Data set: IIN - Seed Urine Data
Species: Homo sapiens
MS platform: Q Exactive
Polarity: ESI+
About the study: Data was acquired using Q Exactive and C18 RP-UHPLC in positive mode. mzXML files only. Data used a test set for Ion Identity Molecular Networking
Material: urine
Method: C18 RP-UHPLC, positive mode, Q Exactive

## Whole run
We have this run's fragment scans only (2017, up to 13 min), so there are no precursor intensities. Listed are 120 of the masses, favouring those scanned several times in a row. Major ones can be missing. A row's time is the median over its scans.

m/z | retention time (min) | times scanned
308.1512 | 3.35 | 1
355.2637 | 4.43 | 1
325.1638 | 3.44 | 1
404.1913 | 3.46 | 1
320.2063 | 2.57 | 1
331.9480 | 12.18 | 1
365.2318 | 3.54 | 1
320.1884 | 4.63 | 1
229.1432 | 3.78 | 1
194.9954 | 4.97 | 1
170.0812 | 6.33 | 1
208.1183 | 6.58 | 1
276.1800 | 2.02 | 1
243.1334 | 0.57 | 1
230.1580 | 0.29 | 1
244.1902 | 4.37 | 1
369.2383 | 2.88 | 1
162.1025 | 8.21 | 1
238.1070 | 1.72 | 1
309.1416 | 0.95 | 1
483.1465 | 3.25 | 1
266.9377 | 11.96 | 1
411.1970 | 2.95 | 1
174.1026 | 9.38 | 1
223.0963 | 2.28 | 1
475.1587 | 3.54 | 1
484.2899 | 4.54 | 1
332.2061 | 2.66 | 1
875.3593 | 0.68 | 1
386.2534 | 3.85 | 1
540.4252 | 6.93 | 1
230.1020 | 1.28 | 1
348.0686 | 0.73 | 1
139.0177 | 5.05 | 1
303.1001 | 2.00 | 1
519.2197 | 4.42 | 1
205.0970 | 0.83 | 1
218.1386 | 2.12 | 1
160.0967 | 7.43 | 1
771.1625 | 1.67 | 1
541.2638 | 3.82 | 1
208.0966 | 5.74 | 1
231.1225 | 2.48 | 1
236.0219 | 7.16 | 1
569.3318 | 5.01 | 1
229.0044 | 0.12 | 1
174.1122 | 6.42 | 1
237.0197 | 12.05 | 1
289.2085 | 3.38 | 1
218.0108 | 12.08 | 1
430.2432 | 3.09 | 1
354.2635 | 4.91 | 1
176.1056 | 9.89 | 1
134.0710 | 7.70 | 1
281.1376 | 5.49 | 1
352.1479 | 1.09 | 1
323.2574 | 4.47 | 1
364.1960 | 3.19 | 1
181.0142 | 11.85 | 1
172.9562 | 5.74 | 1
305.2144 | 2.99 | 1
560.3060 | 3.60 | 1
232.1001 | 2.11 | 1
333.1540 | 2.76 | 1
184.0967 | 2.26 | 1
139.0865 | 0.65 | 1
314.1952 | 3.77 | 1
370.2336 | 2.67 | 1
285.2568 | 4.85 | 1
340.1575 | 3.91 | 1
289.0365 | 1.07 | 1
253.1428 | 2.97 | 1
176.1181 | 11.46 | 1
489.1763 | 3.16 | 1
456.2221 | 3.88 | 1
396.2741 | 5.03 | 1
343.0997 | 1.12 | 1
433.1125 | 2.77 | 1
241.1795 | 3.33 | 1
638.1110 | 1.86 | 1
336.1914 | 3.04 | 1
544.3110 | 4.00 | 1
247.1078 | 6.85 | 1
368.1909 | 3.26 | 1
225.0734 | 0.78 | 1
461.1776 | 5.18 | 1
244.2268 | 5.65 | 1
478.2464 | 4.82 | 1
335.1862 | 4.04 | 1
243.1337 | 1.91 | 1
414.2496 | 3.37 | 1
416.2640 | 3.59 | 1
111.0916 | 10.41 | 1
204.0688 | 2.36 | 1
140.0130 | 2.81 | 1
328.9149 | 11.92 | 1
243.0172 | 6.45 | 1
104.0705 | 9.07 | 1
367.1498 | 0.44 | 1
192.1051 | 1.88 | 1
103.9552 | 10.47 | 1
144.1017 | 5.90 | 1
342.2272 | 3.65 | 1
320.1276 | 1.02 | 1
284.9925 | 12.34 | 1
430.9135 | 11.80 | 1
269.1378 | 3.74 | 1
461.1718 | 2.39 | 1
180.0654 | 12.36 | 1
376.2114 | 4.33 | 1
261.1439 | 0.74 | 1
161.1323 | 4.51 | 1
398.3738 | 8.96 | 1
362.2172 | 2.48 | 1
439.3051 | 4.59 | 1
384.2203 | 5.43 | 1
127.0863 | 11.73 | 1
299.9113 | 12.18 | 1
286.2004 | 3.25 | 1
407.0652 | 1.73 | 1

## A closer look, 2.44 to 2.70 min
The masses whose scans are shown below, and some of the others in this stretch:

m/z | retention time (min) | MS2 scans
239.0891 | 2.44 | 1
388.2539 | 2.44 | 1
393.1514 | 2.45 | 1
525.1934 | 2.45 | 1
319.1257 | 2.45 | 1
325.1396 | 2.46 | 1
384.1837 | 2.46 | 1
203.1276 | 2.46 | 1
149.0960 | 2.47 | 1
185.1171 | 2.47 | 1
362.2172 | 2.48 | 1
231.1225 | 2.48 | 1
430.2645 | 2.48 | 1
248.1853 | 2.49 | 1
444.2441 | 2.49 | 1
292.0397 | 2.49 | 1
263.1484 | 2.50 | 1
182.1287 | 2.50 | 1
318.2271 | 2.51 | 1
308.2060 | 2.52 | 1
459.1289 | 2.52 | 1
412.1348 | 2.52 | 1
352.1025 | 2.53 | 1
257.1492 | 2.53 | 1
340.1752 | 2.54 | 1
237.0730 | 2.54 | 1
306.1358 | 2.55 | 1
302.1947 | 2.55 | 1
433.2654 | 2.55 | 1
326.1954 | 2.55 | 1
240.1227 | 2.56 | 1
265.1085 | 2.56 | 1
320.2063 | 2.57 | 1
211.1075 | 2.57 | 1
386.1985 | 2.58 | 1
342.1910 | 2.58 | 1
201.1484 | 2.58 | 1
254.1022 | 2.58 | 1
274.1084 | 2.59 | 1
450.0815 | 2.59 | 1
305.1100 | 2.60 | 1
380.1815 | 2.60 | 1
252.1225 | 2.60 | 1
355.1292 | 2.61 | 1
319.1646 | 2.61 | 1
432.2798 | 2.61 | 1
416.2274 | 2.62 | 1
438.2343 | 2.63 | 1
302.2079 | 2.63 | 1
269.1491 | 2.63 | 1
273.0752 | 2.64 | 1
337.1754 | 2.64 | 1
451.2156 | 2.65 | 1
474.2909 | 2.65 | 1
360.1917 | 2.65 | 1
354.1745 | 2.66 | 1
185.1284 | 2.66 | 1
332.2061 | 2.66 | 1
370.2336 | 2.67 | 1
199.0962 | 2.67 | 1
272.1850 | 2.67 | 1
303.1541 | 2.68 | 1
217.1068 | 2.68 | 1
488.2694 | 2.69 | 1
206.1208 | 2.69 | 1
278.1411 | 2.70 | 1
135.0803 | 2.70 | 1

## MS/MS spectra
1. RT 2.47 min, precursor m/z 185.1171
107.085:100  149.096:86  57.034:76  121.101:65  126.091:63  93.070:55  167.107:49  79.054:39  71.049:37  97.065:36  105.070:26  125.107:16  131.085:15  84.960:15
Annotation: Likely formula C10H16O3 ([M+H]+, ion C10H17O3+). Confidence 0.80.

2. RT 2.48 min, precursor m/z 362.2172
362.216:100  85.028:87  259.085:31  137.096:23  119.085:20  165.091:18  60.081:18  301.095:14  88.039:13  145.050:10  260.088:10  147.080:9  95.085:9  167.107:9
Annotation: Tentatively the lipid CAR 10:1;O3 (C17H31NO7, [M+H]+). Confidence 0.50.

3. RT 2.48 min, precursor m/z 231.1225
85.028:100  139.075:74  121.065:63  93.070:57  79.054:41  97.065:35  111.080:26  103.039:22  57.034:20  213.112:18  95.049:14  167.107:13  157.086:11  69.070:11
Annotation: Likely formula C11H18O5 ([M+H]+, ion C11H19O5+). Confidence 0.72.

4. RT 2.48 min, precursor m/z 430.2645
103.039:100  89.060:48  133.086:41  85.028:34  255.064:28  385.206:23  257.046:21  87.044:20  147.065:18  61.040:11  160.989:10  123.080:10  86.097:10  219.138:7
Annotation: Tentatively CCOC(=O)COCCOCCOCCOCCOCCOCCOCCO (C18H36O10, [M+NH4]+). A better scan would help confirm this. Confidence 0.63.
Ranked candidates for C18H36O10 [M+NH4]+: CCOC(=O)COCCOCCOCCOCCOCCOCCOCCO, p=0.63; COC(=O)CCOCCOCCOCCOCCOCCOCCOCCO, p=0.05; something else, p=0.32

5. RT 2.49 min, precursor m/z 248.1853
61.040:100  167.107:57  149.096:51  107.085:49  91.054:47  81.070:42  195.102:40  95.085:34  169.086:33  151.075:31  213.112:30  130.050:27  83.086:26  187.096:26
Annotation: Tentative composition C12H26NO4+. A better scan would help confirm this. Confidence 0.72.

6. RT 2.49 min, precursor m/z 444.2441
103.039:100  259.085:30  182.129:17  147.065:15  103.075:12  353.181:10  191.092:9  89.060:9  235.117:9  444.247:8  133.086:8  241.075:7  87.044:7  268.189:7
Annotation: Tentative composition C18H38NO11+. Confidence 0.54.
Ranked candidates for C18H34O11 [M+NH4]+: CCOC(=O)COCCOCCOCCOCCOCCOCCOCC(=O)O (in silico), p=0.13; something else, p=0.87

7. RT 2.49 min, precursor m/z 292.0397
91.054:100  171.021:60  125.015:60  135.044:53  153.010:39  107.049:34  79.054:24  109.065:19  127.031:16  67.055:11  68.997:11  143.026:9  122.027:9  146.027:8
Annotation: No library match. Formula candidates: C10H15NO5PS+ 0.30. By mass alone: 107.049 C7H7O+, 91.054 C7H7+, 79.054 C6H7+, 67.055 C5H7+.

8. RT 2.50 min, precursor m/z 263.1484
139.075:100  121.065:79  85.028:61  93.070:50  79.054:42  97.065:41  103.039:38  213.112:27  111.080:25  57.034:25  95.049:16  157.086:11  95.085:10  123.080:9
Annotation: Likely formula C12H22O6 ([M+H]+, ion C12H23O6+). Confidence 0.96.

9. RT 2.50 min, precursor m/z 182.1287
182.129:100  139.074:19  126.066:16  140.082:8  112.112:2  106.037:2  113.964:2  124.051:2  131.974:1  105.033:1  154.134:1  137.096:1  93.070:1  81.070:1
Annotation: Likely formula C9H15N3O ([M+H]+, ion C9H16N3O+). Confidence 0.86.

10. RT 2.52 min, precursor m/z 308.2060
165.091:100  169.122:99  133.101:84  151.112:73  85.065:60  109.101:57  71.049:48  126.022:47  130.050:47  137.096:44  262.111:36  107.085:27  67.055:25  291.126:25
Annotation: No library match. Formula candidates: C14H30NO6+ 0.64. By mass alone: 151.112 C10H15O+, 133.101 C10H13+, 109.101 C8H13+, 85.065 C5H9O+, 71.049 C4H7O+.

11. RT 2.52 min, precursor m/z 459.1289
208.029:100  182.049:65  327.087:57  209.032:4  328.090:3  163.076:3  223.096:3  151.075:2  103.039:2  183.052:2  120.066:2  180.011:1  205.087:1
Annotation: [M+H]+ of C16H22N6O8S, probably CSc1nc(NC(=O)NC(C(=O)O)C(C)O)c2ncn(C3OC(CO)C(O)C3O)c2n1. Confidence 0.74. Likely class: Purine nucleosides.
Ranked candidates for C16H22N6O8S [M+H]+: CSc1nc(NC(=O)NC(C(=O)O)C(C)O)c2ncn(C3OC(CO)C(O)C3O)c2n1, p=0.74; something else, p=0.26

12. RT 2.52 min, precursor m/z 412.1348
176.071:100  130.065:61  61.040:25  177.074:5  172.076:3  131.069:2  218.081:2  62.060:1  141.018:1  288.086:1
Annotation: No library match. Formula candidates: C17H22N3O9+ 0.89. Top candidate: [M+H]+ of C17H21N3O9. By mass alone: 130.065 C9H8N+.

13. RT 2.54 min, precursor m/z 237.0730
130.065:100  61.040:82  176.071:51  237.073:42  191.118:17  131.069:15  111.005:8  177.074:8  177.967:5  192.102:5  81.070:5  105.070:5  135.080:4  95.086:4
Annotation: Tentative composition C10H14NaO5+. Some main peaks are unassigned, so the spectrum may be mixed.

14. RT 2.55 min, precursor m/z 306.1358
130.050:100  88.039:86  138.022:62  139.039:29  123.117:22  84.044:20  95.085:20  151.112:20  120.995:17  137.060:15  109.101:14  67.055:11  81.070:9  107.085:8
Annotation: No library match. Formula candidates: C13H24NO5S+ 0.88. Top candidate: [M+H]+ of C13H23NO5S. By mass alone: 130.050 C5H8NO3+, 123.117 C9H15+, 95.085 C7H11+, 88.039 C3H6NO2+, 84.044 C4H6NO+.

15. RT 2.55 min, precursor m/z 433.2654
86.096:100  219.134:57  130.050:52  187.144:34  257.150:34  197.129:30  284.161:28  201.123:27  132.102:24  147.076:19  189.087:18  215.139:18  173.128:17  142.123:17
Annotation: Likely formula C19H36N4O7 ([M+H]+, ion C19H37N4O7+). Confidence 0.96.

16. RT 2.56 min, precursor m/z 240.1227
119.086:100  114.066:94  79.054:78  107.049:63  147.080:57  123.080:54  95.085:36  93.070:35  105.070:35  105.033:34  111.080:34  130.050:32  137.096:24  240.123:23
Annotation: Tentatively the lipid FA 10:3;O amide of glycine (C12H17NO4, [M+H]+). Confidence 0.53.

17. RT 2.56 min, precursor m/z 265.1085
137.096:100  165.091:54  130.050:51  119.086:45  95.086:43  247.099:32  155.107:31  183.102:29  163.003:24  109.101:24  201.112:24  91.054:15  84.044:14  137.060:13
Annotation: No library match. Formula: undetermined. Losses from the precursor: H2O to 247.099. By mass alone: 155.107 C9H15O2+, 137.096 C9H13O+, 119.086 C9H11+, 109.101 C8H13+, 95.086 C7H11+.

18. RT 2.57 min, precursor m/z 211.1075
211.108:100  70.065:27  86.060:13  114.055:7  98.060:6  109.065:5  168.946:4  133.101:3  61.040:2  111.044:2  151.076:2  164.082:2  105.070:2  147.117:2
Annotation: Tentatively Cyclic-Pro-hyp, O=C1C2CC(O)CN2C(=O)C2CCCN12 or a related isomer (C10H14N2O3, [M+H]+). Confidence 0.57.

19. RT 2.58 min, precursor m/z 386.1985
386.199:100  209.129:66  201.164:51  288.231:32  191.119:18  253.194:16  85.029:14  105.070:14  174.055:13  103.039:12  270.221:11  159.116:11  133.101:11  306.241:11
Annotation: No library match. Formula: undetermined. By mass alone: 159.116 C12H15+, 133.101 C10H13+, 105.070 C8H9+, 103.039 C4H7O3+, 85.029 C4H5O2+.

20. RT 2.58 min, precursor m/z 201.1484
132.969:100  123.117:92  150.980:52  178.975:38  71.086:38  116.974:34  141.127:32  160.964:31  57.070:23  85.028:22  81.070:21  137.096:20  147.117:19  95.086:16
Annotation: Likely formula C11H20O3 ([M+H]+, ion C11H21O3+). Confidence 0.91.

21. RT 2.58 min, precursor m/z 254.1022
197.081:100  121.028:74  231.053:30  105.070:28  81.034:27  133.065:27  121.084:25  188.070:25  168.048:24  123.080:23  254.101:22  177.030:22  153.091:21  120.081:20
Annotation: Tentative composition C12H16NO5+. Confidence 0.83.
Ranked candidates for C12H15NO5 [M+H]+: COC(=O)C1=COC(OC(N)=O)C2C(C)=CCC12, p=0.19; CNC(=O)OC1OC=C(C(=O)O)C2CC=C(C)C12, p=0.10; something else, p=0.71

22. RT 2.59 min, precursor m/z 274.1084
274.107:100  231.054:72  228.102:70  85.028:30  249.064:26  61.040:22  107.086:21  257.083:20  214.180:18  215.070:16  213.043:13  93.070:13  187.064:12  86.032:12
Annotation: Tentative composition C15H16NO4+. A better scan would help confirm this.

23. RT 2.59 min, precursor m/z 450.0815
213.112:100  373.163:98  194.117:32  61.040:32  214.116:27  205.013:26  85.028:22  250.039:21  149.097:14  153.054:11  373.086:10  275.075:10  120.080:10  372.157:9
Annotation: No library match. Formula: undetermined. By mass alone: 120.080 C8H10N+, 85.028 C4H5O2+.

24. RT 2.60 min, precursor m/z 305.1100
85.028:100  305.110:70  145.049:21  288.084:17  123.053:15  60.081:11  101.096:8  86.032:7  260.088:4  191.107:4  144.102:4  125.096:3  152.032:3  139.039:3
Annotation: Likely formula C13H18N2O5 ([M+Na]+, ion C13H18N2NaO5+). Confidence 0.75.

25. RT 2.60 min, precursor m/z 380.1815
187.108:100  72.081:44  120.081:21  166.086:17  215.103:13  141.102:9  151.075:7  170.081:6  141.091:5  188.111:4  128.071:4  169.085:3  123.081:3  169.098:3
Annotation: Tentatively Asp-Val-Phe, CC(C)C(NC(=O)C(N)CC(=O)O)C(=O)NC(Cc1ccccc1)C(=O)O or a related isomer (C18H25N3O6, [M+H]+). Confidence 0.52.
Ranked candidates for C18H25N3O6 [M+H]+: Asp-Val-Phe, CC(C)C(NC(=O)C(N)CC(=O)O)C(=O)NC(Cc1ccccc1)C(=O)O, p=0.29; something else, p=0.71

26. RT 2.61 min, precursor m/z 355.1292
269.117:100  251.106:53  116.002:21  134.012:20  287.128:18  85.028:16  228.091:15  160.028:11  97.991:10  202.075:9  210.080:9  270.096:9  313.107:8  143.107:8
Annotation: Reads as calcium adduct ion (CaC13H23N4O5+). Confidence 0.53.

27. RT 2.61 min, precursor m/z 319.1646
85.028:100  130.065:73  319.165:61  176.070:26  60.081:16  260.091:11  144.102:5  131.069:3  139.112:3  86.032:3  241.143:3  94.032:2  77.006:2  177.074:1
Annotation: [M+H]+ of C17H22N2O4, probably C[N+](C)(C)CC(CC(=O)[O-])OC(=O)Cc1c[nH]c2ccccc12. Confidence 0.72.
Ranked candidates for C17H22N2O4 [M+H]+: C[N+](C)(C)CC(CC(=O)[O-])OC(=O)Cc1c[nH]c2ccccc12, p=0.72; something else, p=0.28

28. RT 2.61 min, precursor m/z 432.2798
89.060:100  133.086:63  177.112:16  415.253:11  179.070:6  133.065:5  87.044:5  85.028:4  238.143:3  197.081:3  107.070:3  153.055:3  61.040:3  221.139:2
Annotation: [M+NH4]+ of C18H38O10, probably Nonaethylene glycol, OCCOCCOCCOCCOCCOCCOCCOCCOCCO. Confidence 0.86. Likely class: Organooxygen compounds.
Ranked candidates for C18H38O10 [M+NH4]+: Nonaethylene glycol, OCCOCCOCCOCCOCCOCCOCCOCCOCCO, p=0.86; something else, p=0.14

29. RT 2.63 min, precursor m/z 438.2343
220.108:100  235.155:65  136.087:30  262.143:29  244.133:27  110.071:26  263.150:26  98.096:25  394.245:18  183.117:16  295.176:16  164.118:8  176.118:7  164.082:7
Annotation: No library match. Formula candidates: C20H32N5O6+ 0.19. Losses from the precursor: CO2 to 394.245, C8H13NO5 to 235.155. By mass alone: 164.118 C9H14N3+, 136.087 C7H10N3+, 110.071 C5H8N3+, 98.096 C6H12N+.

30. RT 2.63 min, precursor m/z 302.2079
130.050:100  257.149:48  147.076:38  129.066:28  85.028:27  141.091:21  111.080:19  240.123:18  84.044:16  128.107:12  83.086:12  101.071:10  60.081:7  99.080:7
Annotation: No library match. Formula: undetermined. By mass alone: 147.076 C5H11N2O3+, 141.091 C8H13O2+, 130.050 C5H8NO3+, 129.066 C5H9N2O2+, 85.028 C4H5O2+.

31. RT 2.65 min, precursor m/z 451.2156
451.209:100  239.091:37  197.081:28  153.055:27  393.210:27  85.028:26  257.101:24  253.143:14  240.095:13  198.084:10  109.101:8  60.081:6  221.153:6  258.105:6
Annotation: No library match. Formula: undetermined. By mass alone: 153.055 C8H9O3+, 109.101 C8H13+, 85.028 C4H5O2+, 60.081 C3H10N+.

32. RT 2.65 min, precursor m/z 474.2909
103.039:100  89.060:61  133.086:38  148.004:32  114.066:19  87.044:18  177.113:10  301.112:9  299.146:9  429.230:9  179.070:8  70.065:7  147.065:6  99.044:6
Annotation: Likely formula C20H40O11 ([M+NH4]+, ion C20H44NO11+). Confidence 0.78.
Ranked candidates: NOCCOCCOCCOCCOCCOCCOCCOCCOCCOCCO as [M+H]+, p=0.07; CCOC(=O)COCCOCCOCCOCCOCCOCCOCCOCCO as [M+NH4]+ (in silico), p=0.07; something else, p=0.86

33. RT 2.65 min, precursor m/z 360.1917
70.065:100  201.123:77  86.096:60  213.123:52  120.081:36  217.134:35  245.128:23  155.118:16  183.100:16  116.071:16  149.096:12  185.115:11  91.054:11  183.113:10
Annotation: Likely Phe-Pro-Pro, NC(Cc1ccccc1)C(=O)N1CCCC1C(=O)N1CCCC1C(=O)O or a close isomer (C19H25N3O4, [M+H]+). Confidence 0.75. Likely class: Polypeptides.

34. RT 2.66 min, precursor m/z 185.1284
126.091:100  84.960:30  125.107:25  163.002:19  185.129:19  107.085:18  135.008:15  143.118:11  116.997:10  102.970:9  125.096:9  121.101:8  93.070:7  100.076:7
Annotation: Likely formula C9H16N2O2 ([M+H]+, ion C9H17N2O2+). Confidence 0.75.
Ranked candidates for C9H16N2O2 [M+H]+: N-[3-(2-oxopyrrolidin-1-yl)propyl]acetamide, CC(=O)NCCCN1CCCC1=O, p=0.46; something else, p=0.54

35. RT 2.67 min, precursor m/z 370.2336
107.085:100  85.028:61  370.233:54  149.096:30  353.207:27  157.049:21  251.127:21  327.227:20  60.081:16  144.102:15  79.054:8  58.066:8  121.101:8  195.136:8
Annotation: Level 4: C18H31N3O5 | [M+H]+.

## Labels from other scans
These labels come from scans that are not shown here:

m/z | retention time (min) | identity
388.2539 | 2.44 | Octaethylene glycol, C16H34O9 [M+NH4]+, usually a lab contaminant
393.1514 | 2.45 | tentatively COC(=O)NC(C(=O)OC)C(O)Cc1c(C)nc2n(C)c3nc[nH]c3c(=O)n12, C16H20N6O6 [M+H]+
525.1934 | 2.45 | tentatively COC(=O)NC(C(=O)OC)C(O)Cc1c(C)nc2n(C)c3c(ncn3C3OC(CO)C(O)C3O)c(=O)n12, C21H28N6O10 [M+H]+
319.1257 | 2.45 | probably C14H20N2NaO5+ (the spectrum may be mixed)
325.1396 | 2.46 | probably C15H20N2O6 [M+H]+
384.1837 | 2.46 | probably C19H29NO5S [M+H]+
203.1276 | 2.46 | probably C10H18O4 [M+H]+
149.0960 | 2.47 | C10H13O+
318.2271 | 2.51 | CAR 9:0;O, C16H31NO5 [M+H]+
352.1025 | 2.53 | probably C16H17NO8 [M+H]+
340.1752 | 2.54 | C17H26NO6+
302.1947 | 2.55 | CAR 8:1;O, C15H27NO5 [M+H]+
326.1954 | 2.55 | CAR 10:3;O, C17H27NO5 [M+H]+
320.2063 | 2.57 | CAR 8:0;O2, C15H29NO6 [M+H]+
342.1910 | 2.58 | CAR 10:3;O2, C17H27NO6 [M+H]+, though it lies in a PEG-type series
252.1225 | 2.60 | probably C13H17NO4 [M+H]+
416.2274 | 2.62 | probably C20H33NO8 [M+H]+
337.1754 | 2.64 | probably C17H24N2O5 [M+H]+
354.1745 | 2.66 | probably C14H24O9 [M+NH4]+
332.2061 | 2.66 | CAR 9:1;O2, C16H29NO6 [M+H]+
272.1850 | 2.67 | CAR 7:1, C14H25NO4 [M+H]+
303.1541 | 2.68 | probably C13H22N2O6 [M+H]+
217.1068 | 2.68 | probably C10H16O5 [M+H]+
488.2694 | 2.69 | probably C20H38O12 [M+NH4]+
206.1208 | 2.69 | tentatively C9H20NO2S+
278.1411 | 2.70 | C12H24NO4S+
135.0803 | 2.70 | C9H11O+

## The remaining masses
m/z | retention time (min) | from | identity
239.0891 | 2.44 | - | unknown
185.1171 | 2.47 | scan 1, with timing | probably [M+H-H2O]+ of the molecule that gives 203.1276 (C10H18O4)
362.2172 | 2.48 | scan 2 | tentatively CAR 10:1;O3, C17H31NO7 [M+H]+
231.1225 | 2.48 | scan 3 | probably C11H18O5 [M+H]+
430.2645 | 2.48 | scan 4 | tentatively CCOC(=O)COCCOCCOCCOCCOCCOCCOCCO, C18H36O10 [M+NH4]+, usually a lab contaminant
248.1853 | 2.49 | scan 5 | tentatively C12H26NO4+
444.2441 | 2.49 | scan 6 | tentatively C18H38NO11+
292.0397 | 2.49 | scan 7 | unknown
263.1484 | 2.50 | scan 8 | probably C12H22O6 [M+H]+
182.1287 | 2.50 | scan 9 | probably C9H15N3O [M+H]+
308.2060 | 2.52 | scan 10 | unknown
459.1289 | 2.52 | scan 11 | likely CSc1nc(NC(=O)NC(C(=O)O)C(C)O)c2ncn(C3OC(CO)C(O)C3O)c2n1, C16H22N6O8S [M+H]+
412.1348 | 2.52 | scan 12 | unknown
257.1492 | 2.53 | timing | probably [M+NH4]+ of the molecule that gives 240.1227 (tentatively FA 10:3;O amide of glycine)
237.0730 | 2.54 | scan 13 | tentatively C10H14NaO5+ (the spectrum may be mixed)
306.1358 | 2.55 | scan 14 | unknown
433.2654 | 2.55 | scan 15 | probably C19H36N4O7 [M+H]+
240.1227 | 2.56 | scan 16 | tentatively FA 10:3;O amide of glycine, C12H17NO4 [M+H]+
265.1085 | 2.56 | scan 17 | unknown
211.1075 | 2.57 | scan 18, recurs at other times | tentatively Cyclic-Pro-hyp or an isomer, C10H14N2O3 [M+H]+ (perhaps background, or a peak's tail)
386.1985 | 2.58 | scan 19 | unknown
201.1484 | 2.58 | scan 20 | probably C11H20O3 [M+H]+
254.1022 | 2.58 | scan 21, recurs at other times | tentatively C12H16NO5+ (perhaps background, or a peak's tail)
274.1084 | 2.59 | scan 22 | tentatively C15H16NO4+
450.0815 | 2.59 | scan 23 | unknown
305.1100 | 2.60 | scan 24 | probably C13H18N2O5 [M+Na]+
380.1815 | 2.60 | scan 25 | tentatively Asp-Val-Phe or an isomer, C18H25N3O6 [M+H]+
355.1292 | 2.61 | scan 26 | probably a calcium adduct ion
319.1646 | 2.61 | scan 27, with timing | likely C[N+](C)(C)CC(CC(=O)[O-])OC(=O)Cc1c[nH]c2ccccc12, C17H22N2O4 [M+H]+, though it may just be [M+H-H2O]+ of the molecule that gives 337.1754 (C17H24N2O5)
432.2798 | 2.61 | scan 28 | likely Nonaethylene glycol, C18H38O10 [M+NH4]+, usually a lab contaminant
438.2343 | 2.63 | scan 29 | unknown
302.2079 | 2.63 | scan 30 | unknown
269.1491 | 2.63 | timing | probably [M+NH4]+ of the molecule that gives 252.1225 (C13H17NO4)
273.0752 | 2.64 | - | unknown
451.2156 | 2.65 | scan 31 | unknown
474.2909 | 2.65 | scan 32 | probably C20H40O11 [M+NH4]+
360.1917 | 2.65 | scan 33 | likely Phe-Pro-Pro or an isomer, C19H25N3O4 [M+H]+
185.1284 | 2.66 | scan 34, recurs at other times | probably C9H16N2O2 [M+H]+ (perhaps background, or a peak's tail)
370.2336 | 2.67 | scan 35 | probably C18H31N3O5 [M+H]+
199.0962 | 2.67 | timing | probably [M+H-H2O]+ of the molecule that gives 217.1068 (C10H16O5)

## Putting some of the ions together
- At 2.46 min, 2 masses probably come from one molecule, C10H18O4: 203.1276 [M+H]+ and 185.1171 [M+H-H2O]+.
- At 2.56 min, 2 masses probably come from one molecule, tentatively FA 10:3;O amide of glycine (C12H17NO4): 240.1227 [M+H]+ and 257.1492 [M+NH4]+.
- At 2.60 min, 2 masses probably come from one molecule, C13H17NO4: 252.1225 [M+H]+ and 269.1491 [M+NH4]+.
- At 2.68 min, 2 masses probably come from one molecule, C10H16O5: 217.1068 [M+H]+ and 199.0962 [M+H-H2O]+.